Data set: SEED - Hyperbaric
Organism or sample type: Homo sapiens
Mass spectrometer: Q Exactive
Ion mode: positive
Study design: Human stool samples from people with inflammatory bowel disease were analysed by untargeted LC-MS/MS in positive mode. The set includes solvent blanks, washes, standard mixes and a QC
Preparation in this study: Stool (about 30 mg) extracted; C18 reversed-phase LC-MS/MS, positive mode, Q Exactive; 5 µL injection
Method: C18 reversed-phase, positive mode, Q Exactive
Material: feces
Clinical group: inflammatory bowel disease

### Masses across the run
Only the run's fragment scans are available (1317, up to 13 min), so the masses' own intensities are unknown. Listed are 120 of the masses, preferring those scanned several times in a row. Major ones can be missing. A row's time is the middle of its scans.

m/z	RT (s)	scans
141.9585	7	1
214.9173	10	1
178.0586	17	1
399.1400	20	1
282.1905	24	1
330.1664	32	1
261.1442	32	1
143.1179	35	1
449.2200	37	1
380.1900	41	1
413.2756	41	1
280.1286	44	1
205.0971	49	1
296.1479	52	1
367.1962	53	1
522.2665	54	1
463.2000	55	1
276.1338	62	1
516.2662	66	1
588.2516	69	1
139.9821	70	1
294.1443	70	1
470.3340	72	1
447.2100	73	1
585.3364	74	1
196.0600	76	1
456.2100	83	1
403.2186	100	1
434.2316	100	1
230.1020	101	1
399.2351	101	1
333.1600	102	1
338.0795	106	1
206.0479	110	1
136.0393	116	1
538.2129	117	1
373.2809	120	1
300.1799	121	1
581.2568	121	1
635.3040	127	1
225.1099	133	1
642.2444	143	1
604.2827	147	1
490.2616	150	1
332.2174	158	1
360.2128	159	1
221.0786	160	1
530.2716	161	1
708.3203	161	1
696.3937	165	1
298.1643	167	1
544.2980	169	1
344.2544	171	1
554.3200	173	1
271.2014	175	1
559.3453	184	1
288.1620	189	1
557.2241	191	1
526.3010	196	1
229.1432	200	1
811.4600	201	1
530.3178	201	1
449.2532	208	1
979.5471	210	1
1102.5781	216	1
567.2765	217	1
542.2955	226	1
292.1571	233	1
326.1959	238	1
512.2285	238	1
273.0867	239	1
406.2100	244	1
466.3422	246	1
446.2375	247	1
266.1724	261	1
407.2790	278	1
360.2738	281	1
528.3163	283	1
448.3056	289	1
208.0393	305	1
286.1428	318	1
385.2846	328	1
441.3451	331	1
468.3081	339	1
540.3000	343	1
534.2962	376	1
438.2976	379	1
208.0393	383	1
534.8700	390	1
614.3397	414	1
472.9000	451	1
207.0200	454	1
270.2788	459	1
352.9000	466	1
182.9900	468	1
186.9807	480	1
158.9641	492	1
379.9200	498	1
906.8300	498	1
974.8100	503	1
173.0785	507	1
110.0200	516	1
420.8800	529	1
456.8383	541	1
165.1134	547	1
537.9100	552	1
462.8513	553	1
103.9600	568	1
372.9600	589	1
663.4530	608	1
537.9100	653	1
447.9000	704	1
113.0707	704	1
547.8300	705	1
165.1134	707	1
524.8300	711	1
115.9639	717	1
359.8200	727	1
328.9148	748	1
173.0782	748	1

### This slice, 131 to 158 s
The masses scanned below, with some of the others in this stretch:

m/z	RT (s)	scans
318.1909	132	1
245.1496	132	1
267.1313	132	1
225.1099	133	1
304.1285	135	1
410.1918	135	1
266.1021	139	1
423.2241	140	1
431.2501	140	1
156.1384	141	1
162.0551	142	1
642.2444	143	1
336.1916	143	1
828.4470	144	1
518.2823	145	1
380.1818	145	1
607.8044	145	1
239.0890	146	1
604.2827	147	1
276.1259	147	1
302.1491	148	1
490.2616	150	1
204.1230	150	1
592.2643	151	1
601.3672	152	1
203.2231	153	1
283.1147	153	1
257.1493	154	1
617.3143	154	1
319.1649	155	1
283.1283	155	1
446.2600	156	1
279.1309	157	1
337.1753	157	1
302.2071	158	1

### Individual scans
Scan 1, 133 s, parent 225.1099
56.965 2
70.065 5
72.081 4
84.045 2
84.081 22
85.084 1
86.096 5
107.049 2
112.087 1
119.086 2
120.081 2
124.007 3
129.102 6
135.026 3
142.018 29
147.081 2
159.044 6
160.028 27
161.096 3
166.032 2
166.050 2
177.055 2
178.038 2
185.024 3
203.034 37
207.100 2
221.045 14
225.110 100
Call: Small ions: 129.102 C6H13N2O+, 86.096 C5H12N+, 84.081 C5H10N+, 72.081 C4H10N+, 70.065 C4H8N+. No formula scored well. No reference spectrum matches.

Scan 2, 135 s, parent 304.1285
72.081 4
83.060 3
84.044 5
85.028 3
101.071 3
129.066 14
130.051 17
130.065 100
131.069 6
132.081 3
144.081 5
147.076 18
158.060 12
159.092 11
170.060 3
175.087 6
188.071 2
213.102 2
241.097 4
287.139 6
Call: [M+H]+ of C15H17N3O4, probably indol-3-ylacetylglutamine, NC(=O)CCC(NC(=O)Cc1c[nH]c2ccccc12)C(=O)O. Estimated probability 0.71.
Chance of each structure for C15H17N3O4 [M+H]+:
  0.71 indol-3-ylacetylglutamine, NC(=O)CCC(NC(=O)Cc1c[nH]c2ccccc12)C(=O)O
  0.29 none of these
Peak assignments:
  72.081 C4H10N+
  84.044 C4H6NO+
  129.066 C5H9N2O2+
  130.051 C5H8NO3+ from *C(CCC(N)=O)C(=O)O
  130.065 C9H8N+ indolylmethyl (quinolinium)
  144.081 C10H10N+
  147.076 C5H11N2O3+ from *NC(CCC(N)=O)C(=O)O
  158.060 C10H8NO+ from *C(=O)Cc1c[nH]c2ccccc12
  159.092 C10H11N2+
  175.087 C10H11N2O+ from *NC(=O)Cc1c[nH]c2ccccc12
  241.097 C14H13N2O2+ (CH5NO2 lost)

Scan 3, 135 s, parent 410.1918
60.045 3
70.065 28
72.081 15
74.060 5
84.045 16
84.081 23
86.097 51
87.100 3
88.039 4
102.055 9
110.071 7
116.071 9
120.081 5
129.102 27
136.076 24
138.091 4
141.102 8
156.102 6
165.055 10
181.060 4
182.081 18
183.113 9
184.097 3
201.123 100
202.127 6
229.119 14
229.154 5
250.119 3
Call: Tentatively Asp-Ile-Tyr, CCC(C)C(NC(=O)C(N)CC(=O)O)C(=O)NC(Cc1ccc(O)cc1)C(=O)O or a related isomer (C19H27N3O7, [M+H]+). Estimated probability 0.52.
Chance of each structure for C19H27N3O7 [M+H]+:
  0.32 Asp-Ile-Tyr, CCC(C)C(NC(=O)C(N)CC(=O)O)C(=O)NC(Cc1ccc(O)cc1)C(=O)O
  0.08 Asp-Leu-Tyr, CC(C)CC(NC(=O)C(N)CC(=O)O)C(=O)NC(Cc1ccc(O)cc1)C(=O)O
  0.60 none of these
Peak assignments:
  70.065 C4H8N+
  72.081 C4H10N+
  74.060 C3H8NO+
  84.045 C4H6NO+
  84.081 C5H10N+
  86.097 C5H12N+
  102.055 C4H8NO2+
  110.071 C5H8N3+
  116.071 C5H10NO2+
  120.081 C8H10N+
  129.102 C6H13N2O+
  136.076 C8H10NO+
  141.102 C7H13N2O+
  156.102 C8H14NO2+
  165.055 C9H9O3+
  182.081 C9H12NO3+
  183.113 C9H15N2O2+
  201.123 C9H17N2O3+
  229.119 C10H17N2O4+
  229.154 C11H21N2O3+

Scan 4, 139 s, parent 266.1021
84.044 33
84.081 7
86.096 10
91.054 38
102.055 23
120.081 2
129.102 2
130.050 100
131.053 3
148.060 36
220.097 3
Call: Putatively N-Phenylacetylglutamic acid (C13H15NO5, [M+H]+): O=C(O)CCC(NC(=O)Cc1ccccc1)C(=O)O.
Peak assignments:
  84.044 C4H6NO+
  91.054 C7H7+ benzyl/tropylium
  102.055 C4H8NO2+
  130.050 C5H8NO3+
  148.060 C5H10NO4+ from *NC(CCC(=O)O)C(=O)O
  220.097 C12H14NO3+ (CH2O2 lost)

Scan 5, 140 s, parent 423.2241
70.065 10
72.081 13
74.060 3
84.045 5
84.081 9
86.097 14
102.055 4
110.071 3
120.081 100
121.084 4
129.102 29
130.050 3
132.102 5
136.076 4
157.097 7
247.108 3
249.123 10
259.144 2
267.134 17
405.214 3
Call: Likely formula C20H30N4O6 ([M+H]+, ion C20H31N4O6+). Estimated probability 0.98.
Peak assignments:
  70.065 C4H8N+
  72.081 C4H10N+
  84.045 C4H6NO+
  84.081 C5H10N+
  86.097 C5H12N+
  120.081 C8H10N+
  129.102 C6H13N2O+
  132.102 C6H14NO2+
  136.076 C8H10NO+
  157.097 C7H13N2O2+
  249.123 C13H17N2O3+
  267.134 C13H19N2O4+

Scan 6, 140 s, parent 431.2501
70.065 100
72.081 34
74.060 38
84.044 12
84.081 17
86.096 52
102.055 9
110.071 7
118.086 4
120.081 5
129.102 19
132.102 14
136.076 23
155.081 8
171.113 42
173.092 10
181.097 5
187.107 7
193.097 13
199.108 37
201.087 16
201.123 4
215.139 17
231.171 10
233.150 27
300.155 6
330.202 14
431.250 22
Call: Likely formula C19H34N4O7 ([M+H]+, ion C19H35N4O7+). Estimated probability 0.84.
Chance of each structure for C19H34N4O7 [M+H]+:
  0.07 CCC(C)C(NC(=O)C(NC(=O)C1CCCN1C(=O)C(N)C(C)O)C(C)O)C(=O)O (in silico)
  0.06 CC(C)CC(NC(=O)C(NC(=O)C1CCCN1C(=O)C(N)C(C)O)C(C)O)C(=O)O (in silico)
  0.87 none of these
Peak assignments:
  70.065 C4H8N+
  72.081 C4H10N+
  74.060 C3H8NO+
  84.044 C4H6NO+
  84.081 C5H10N+
  86.096 C5H12N+
  102.055 C4H8NO2+
  110.071 C5H8N3+
  118.086 C5H12NO2+
  120.081 C8H10N+
  129.102 C6H13N2O+
  132.102 C6H14NO2+
  136.076 C8H10NO+
  155.081 C7H11N2O2+
  171.113 C8H15N2O2+
  173.092 C7H13N2O3+
  181.097 C9H13N2O2+
  187.107 C8H15N2O3+
  193.097 C10H13N2O2+
  199.108 C9H15N2O3+
  201.087 C8H13N2O4+
  201.123 C9H17N2O3+
  215.139 C10H19N2O3+
  231.171 C11H23N2O3+
  233.150 C10H21N2O4+
  300.155 C13H22N3O5+
  330.202 C15H28N3O5+
  431.250 C19H35N4O7+ (precursor)

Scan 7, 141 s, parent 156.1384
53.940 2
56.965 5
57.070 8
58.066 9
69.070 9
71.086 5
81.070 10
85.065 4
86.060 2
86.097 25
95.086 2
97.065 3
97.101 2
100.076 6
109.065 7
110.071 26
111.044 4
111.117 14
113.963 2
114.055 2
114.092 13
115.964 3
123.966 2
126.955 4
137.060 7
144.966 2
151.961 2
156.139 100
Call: Ion formula C9H18NO+; adduct and structure open. Estimated probability 0.95.
Peak assignments:
  57.070 C4H9+ (C5H9NO lost)
  58.066 C3H8N+ (C6H10O lost)
  69.070 C5H9+ (C4H9NO lost)
  71.086 C5H11+ (C4H7NO lost)
  81.070 C6H9+ (C3H9NO lost)
  85.065 C5H9O+ (C4H9N lost)
  86.060 C4H8NO+ (C5H10 lost)
  86.097 C5H12N+ (C4H6O lost)
  95.086 C7H11+ (C2H7NO lost)
  97.065 C6H9O+ (C3H9N lost)
  97.101 C7H13+ (C2H5NO lost)
  100.076 C5H10NO+ (C4H8 lost)
  111.117 C8H15+ (CH3NO lost)
  114.092 C6H12NO+ (C3H6 lost)
  156.139 C9H18NO+ (precursor)

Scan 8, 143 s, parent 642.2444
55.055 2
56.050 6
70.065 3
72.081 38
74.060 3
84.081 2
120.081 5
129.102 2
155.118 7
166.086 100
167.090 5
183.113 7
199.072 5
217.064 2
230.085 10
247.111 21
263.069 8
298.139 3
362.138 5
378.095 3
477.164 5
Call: Small ions: 155.118 C8H15N2O+, 72.081 C4H10N+, 56.050 C3H6N+. Formula candidates: C35H36N3O9+ 0.12. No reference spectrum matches.

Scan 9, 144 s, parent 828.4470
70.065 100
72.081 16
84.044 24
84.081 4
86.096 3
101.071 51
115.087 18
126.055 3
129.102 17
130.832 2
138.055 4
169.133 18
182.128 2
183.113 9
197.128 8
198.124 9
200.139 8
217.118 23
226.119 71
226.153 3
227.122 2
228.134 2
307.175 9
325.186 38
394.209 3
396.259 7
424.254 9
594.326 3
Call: Small ions: 169.133 C9H17N2O+, 129.102 C6H13N2O+, 115.087 C5H11N2O+, 101.071 C4H9N2O+, 84.044 C4H6NO+, 72.081 C4H10N+, 70.065 C4H8N+. No formula scored well. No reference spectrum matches.

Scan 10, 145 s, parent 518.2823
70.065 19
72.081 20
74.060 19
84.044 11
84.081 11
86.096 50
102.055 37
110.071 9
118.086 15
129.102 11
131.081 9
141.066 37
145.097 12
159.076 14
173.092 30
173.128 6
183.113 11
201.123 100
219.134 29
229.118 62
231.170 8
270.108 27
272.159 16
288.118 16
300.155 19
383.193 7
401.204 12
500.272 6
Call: Likely formula C22H39N5O9 ([M+H]+, ion C22H40N5O9+). Estimated probability 0.78.
Chance of each structure for C22H39N5O9 [M+H]+:
  0.06 CC(C)CC(N)C(=O)NCC(=O)NC(CCC(=O)O)C(=O)NC(CO)C(=O)NC(CC(C)C)C(=O)O
  0.06 CCC(C)C(N)C(=O)NC(CC(=O)O)C(=O)NC(C)C(=O)NC(C(=O)NC(C(=O)O)C(C)C)C(C)O (in silico)
  0.88 none of these
Peak assignments:
  70.065 C4H8N+
  72.081 C4H10N+
  74.060 C3H8NO+
  84.044 C4H6NO+
  84.081 C5H10N+
  86.096 C5H12N+
  102.055 C4H8NO2+
  110.071 C5H8N3+
  118.086 C5H12NO2+
  129.102 C6H13N2O+
  131.081 C5H11N2O2+
  141.066 C6H9N2O2+
  145.097 C6H13N2O2+
  159.076 C6H11N2O3+
  173.092 C7H13N2O3+
  173.128 C8H17N2O2+
  183.113 C9H15N2O2+
  201.123 C9H17N2O3+
  219.134 C9H19N2O4+
  229.118 C10H17N2O4+
  231.170 C11H23N2O3+
  270.108 C11H16N3O5+
  288.118 C11H18N3O6+
  300.155 C13H22N3O5+
  383.193 C17H27N4O6+
  401.204 C17H29N4O7+
  500.272 C22H38N5O8+ (H2O lost)

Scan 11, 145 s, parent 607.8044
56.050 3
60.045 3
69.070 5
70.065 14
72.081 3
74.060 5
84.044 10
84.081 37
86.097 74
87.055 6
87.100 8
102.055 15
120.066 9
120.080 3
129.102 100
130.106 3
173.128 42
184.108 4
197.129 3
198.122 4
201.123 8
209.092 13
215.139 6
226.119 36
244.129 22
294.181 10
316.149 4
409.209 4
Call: Small ions: 173.128 C8H17N2O2+, 129.102 C6H13N2O+, 120.066 C4H10NO3+, 102.055 C4H8NO2+, 87.055 C3H7N2O+, 86.097 C5H12N+, 84.081 C5H10N+, 84.044 C4H6NO+, 70.065 C4H8N+. No formula scored well. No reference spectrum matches.

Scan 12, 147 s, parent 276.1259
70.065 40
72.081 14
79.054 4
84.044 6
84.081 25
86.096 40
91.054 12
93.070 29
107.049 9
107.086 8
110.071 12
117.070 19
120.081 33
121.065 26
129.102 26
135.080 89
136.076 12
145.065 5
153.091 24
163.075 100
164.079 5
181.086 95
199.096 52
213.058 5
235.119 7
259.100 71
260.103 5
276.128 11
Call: Ion formula C12H22NO4S+; adduct and structure open. Estimated probability 1.00.
Peak assignments:
  79.054 C6H7+
  91.054 C7H7+
  93.070 C7H9+
  107.049 C7H7O+
  107.086 C8H11+
  117.070 C9H9+
  121.065 C8H9O+
  135.080 C9H11O+
  145.065 C10H9O+
  153.091 C9H13O2+
  163.075 C10H11O2+
  181.086 C10H13O3+
  199.096 C10H15O4+ (C2H7NS lost)
  213.058 C10H13O3S+
  259.100 C12H19O4S+ (NH3 lost)
  276.128 C12H22NO4S+ (precursor)

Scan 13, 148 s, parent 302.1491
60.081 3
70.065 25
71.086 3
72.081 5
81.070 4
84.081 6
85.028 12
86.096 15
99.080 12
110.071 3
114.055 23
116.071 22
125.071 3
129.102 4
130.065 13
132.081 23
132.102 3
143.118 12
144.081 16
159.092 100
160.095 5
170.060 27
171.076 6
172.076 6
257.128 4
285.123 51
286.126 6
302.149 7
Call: [M+H]+ of C16H19N3O3. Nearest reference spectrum trp-pro, NC(Cc1c[nH]c2ccccc12)C(=O)N1CCCC1C(=O)O; the fit is partial, so an isomer is as likely.
Peak assignments:
  132.081 C9H10N+
  144.081 C10H10N+
  159.092 C10H11N2+
  170.060 C11H8NO+
  257.128 C15H17N2O2+ (CH3NO lost)
  285.123 C16H17N2O3+ (NH3 lost)
  302.149 C16H20N3O3+ (precursor)

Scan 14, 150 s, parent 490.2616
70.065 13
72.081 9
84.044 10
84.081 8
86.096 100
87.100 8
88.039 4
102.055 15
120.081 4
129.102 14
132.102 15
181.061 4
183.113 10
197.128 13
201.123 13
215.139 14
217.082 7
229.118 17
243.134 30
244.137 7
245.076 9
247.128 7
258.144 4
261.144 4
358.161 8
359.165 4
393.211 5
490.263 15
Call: Small ions: 132.102 C6H14NO2+, 129.102 C6H13N2O+, 102.055 C4H8NO2+, 86.096 C5H12N+, 84.081 C5H10N+, 84.044 C4H6NO+, 72.081 C4H10N+, 70.065 C4H8N+. No formula scored well. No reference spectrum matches.

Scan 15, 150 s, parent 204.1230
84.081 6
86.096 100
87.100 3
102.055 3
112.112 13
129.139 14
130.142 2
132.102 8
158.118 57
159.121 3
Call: Ion formula C9H18NO4+; adduct and structure open. Estimated probability 1.00. Likely class: Carboxylic acids and derivatives.
Peak assignments:
  84.081 C5H10N+
  86.096 C5H12N+
  112.112 C7H14N+ (C2H4O4 lost)
  132.102 C6H14NO2+ (C3H4O2 lost)
  158.118 C8H16NO2+ (CH2O2 lost)

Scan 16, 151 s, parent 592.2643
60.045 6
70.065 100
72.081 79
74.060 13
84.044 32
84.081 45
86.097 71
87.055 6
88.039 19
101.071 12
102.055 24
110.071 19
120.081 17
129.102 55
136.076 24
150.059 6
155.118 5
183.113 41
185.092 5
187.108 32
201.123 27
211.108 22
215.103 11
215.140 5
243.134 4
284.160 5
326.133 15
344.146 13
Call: Small ions: 136.076 C8H10NO+, 129.102 C6H13N2O+, 120.081 C8H10N+, 110.071 C5H8N3+, 102.055 C4H8NO2+, 101.071 C4H9N2O+, 88.039 C3H6NO2+, 87.055 C3H7N2O+, 86.097 C5H12N+, 84.081 C5H10N+, 84.044 C4H6NO+, 74.060 C3H8NO+, 72.081 C4H10N+, 70.065 C4H8N+, 60.045 C2H6NO+. Formula candidates: C32H38N3O8+ 0.13. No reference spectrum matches.

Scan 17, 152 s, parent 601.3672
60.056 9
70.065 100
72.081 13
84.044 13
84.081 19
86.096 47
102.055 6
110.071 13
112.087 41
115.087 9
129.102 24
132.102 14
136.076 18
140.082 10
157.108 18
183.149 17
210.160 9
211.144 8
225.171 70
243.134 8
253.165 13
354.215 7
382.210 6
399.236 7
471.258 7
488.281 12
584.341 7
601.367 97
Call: Small ions: 157.108 C6H13N4O+, 140.082 C6H10N3O+, 136.076 C8H10NO+, 132.102 C6H14NO2+, 129.102 C6H13N2O+, 115.087 C5H11N2O+, 112.087 C5H10N3+, 110.071 C5H8N3+, 102.055 C4H8NO2+, 86.096 C5H12N+, 84.081 C5H10N+, 84.044 C4H6NO+, 72.081 C4H10N+, 70.065 C4H8N+. No formula scored well. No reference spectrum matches.

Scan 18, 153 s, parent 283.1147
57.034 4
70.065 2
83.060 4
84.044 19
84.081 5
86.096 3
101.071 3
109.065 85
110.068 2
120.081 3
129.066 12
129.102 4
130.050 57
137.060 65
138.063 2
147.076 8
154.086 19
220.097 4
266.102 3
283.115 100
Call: Small ions: 154.086 C8H12NO2+, 147.076 C5H11N2O3+, 130.050 C5H8NO3+, 129.066 C5H9N2O2+, 109.065 C7H9O+, 84.081 C5H10N+, 84.044 C4H6NO+. Formula candidates: C10H15N6O4+ 0.34. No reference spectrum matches.

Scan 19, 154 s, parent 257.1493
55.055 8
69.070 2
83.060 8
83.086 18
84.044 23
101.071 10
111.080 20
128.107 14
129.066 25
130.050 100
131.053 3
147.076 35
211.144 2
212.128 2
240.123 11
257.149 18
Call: Likely formula C12H20N2O4 ([M+H]+, ion C12H21N2O4+). Estimated probability 0.74.
Chance of each structure for C12H20N2O4 [M+H]+:
  0.17 N(2)-[(2E)-3-methylhex-2-enoyl]-glutamine, CCCC(C)=CC(=O)NC(CCC(N)=O)C(=O)O
  0.06 5-amino-2-(hept-2-enoylamino)-5-oxopentanoic acid, CCCCC=CC(=O)NC(CCC(N)=O)C(=O)O (in silico)
  0.77 none of these
Peak assignments:
  55.055 C4H7+
  83.060 C4H7N2+
  83.086 C6H11+
  84.044 C4H6NO+
  101.071 C4H9N2O+
  111.080 C7H11O+
  128.107 C7H14NO+
  129.066 C5H9N2O2+
  130.050 C5H8NO3+
  147.076 C5H11N2O3+
  240.123 C12H18NO4+ (NH3 lost)
  257.149 C12H21N2O4+ (precursor)

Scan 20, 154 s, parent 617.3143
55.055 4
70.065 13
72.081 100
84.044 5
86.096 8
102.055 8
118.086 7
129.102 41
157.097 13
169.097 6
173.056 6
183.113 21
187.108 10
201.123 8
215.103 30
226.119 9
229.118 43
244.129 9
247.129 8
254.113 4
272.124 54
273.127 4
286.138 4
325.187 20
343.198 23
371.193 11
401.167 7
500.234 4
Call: Likely formula C26H44N6O11 ([M+H]+, ion C26H45N6O11+). Estimated probability 0.99.
Peak assignments:
  55.055 C4H7+
  70.065 C4H8N+
  72.081 C4H10N+
  84.044 C4H6NO+
  86.096 C5H12N+
  102.055 C4H8NO2+
  118.086 C5H12NO2+
  129.102 C6H13N2O+
  157.097 C7H13N2O2+
  169.097 C8H13N2O2+
  173.056 C6H9N2O4+
  183.113 C9H15N2O2+
  187.108 C8H15N2O3+
  201.123 C9H17N2O3+
  215.103 C9H15N2O4+
  226.119 C10H16N3O3+
  229.118 C10H17N2O4+
  244.129 C10H18N3O4+
  247.129 C10H19N2O5+
  272.124 C11H18N3O5+
  343.198 C15H27N4O5+
  401.167 C16H25N4O8+
  500.234 C21H34N5O9+

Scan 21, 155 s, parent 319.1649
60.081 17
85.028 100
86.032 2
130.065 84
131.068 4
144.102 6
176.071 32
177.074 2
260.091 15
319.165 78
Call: [M+H]+ of C17H22N2O4; best candidate, uncertain: C[N+](C)(C)CC(CC(=O)[O-])OC(=O)Cc1c[nH]c2ccccc12. Estimated probability 0.63.
Chance of each structure for C17H22N2O4 [M+H]+:
  0.63 C[N+](C)(C)CC(CC(=O)[O-])OC(=O)Cc1c[nH]c2ccccc12
  0.37 none of these
Peak assignments:
  60.081 C3H10N+
  85.028 C4H5O2+
  130.065 C9H8N+
  144.102 C7H14NO2+
  176.071 C10H10NO2+
  260.091 C14H14NO4+ (C3H9N lost)
  319.165 C17H23N2O4+ (precursor)

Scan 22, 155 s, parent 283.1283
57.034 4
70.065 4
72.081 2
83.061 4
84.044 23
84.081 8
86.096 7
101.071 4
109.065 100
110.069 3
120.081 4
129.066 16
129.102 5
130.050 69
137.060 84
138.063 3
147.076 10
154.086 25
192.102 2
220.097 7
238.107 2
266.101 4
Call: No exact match. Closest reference: a known compound, CC=CC=CC(=O)NC(CCC(N)=O)C(=O)O ([M+H]+ 241.1183), shifted by +42.0106 (+C2H2O). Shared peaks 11, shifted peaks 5. Formula C13H18N2O5, [M+H]+. Treat the relationship as a lead only.
Peak assignments:
  57.034 C3H5O+
  70.065 C4H8N+
  83.061 C4H7N2+
  84.044 C4H6NO+
  101.071 C4H9N2O+
  109.065 C7H9O+
  129.066 C5H9N2O2+
  130.050 C5H8NO3+
  137.060 C8H9O2+
  147.076 C5H11N2O3+
  154.086 C8H12NO2+
  238.107 C12H16NO4+ (CH3NO lost)
  266.101 C13H16NO5+ (NH3 lost)

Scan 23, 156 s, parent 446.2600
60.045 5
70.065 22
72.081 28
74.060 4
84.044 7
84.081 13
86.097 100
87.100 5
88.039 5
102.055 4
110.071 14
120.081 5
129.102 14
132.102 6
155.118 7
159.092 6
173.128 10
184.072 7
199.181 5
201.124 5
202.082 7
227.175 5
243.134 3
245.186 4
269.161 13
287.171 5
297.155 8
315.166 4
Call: Likely formula C19H35N5O7 ([M+H]+, ion C19H36N5O7+). Estimated probability 0.88.
Peak assignments:
  60.045 C2H6NO+
  70.065 C4H8N+
  72.081 C4H10N+
  84.044 C4H6NO+
  84.081 C5H10N+
  86.097 C5H12N+
  88.039 C3H6NO2+
  102.055 C4H8NO2+
  110.071 C5H8N3+
  120.081 C8H10N+
  129.102 C6H13N2O+
  132.102 C6H14NO2+
  155.118 C8H15N2O+
  159.092 C10H11N2+
  173.128 C8H17N2O2+
  184.072 C7H10N3O3+
  199.181 C11H23N2O+
  201.124 C9H17N2O3+
  202.082 C7H12N3O4+
  227.175 C12H23N2O2+
  269.161 C12H21N4O3+
  287.171 C12H23N4O4+
  297.155 C13H21N4O4+

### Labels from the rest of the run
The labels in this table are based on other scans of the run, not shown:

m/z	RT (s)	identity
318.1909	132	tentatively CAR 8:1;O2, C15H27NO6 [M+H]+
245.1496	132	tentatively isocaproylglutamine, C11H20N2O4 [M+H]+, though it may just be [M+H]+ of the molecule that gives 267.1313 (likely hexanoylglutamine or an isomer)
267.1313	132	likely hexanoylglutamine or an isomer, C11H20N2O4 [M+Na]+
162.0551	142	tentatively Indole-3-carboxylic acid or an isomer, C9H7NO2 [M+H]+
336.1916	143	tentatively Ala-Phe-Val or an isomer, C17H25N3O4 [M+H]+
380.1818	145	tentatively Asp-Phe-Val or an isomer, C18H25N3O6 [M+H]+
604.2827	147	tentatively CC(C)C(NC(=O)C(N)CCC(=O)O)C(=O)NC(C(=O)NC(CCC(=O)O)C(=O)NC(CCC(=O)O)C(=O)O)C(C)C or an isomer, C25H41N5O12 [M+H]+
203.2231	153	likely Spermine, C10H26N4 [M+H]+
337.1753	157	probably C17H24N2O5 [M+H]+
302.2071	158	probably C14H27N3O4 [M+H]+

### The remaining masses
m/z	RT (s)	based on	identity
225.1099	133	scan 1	unassigned
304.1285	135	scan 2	likely indol-3-ylacetylglutamine, C15H17N3O4 [M+H]+
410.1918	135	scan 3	tentatively Asp-Ile-Tyr or an isomer, C19H27N3O7 [M+H]+
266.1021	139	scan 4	putatively N-Phenylacetylglutamic acid, C13H15NO5 [M+H]+
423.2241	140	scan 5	probably C20H30N4O6 [M+H]+
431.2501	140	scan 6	probably C19H34N4O7 [M+H]+
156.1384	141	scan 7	C9H18NO+
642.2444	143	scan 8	unassigned
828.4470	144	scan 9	unassigned
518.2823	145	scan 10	probably C22H39N5O9 [M+H]+
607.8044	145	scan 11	unassigned
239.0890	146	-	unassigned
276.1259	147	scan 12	C12H22NO4S+
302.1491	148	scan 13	tentatively trp-pro or an isomer, C16H19N3O3 [M+H]+
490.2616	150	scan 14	unassigned
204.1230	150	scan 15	C9H18NO4+
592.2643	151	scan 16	unassigned
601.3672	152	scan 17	unassigned
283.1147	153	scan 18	unassigned
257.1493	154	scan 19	probably C12H20N2O4 [M+H]+
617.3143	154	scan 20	probably C26H44N6O11 [M+H]+
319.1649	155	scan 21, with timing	tentatively C[N+](C)(C)CC(CC(=O)[O-])OC(=O)Cc1c[nH]c2ccccc12, C17H22N2O4 [M+H]+, though it may just be [M+H-H2O]+ of the molecule that gives 337.1753 (C17H24N2O5)
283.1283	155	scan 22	probably C13H18N2O5 [M+H]+
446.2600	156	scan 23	probably C19H35N5O7 [M+H]+
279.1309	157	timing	probably [M+Na]+ of the molecule that gives 257.1493 (C12H20N2O4)

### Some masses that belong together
- At 154 s, 2 masses probably come from one molecule, C12H20N2O4: 257.1493 [M+H]+ and 279.1309 [M+Na]+.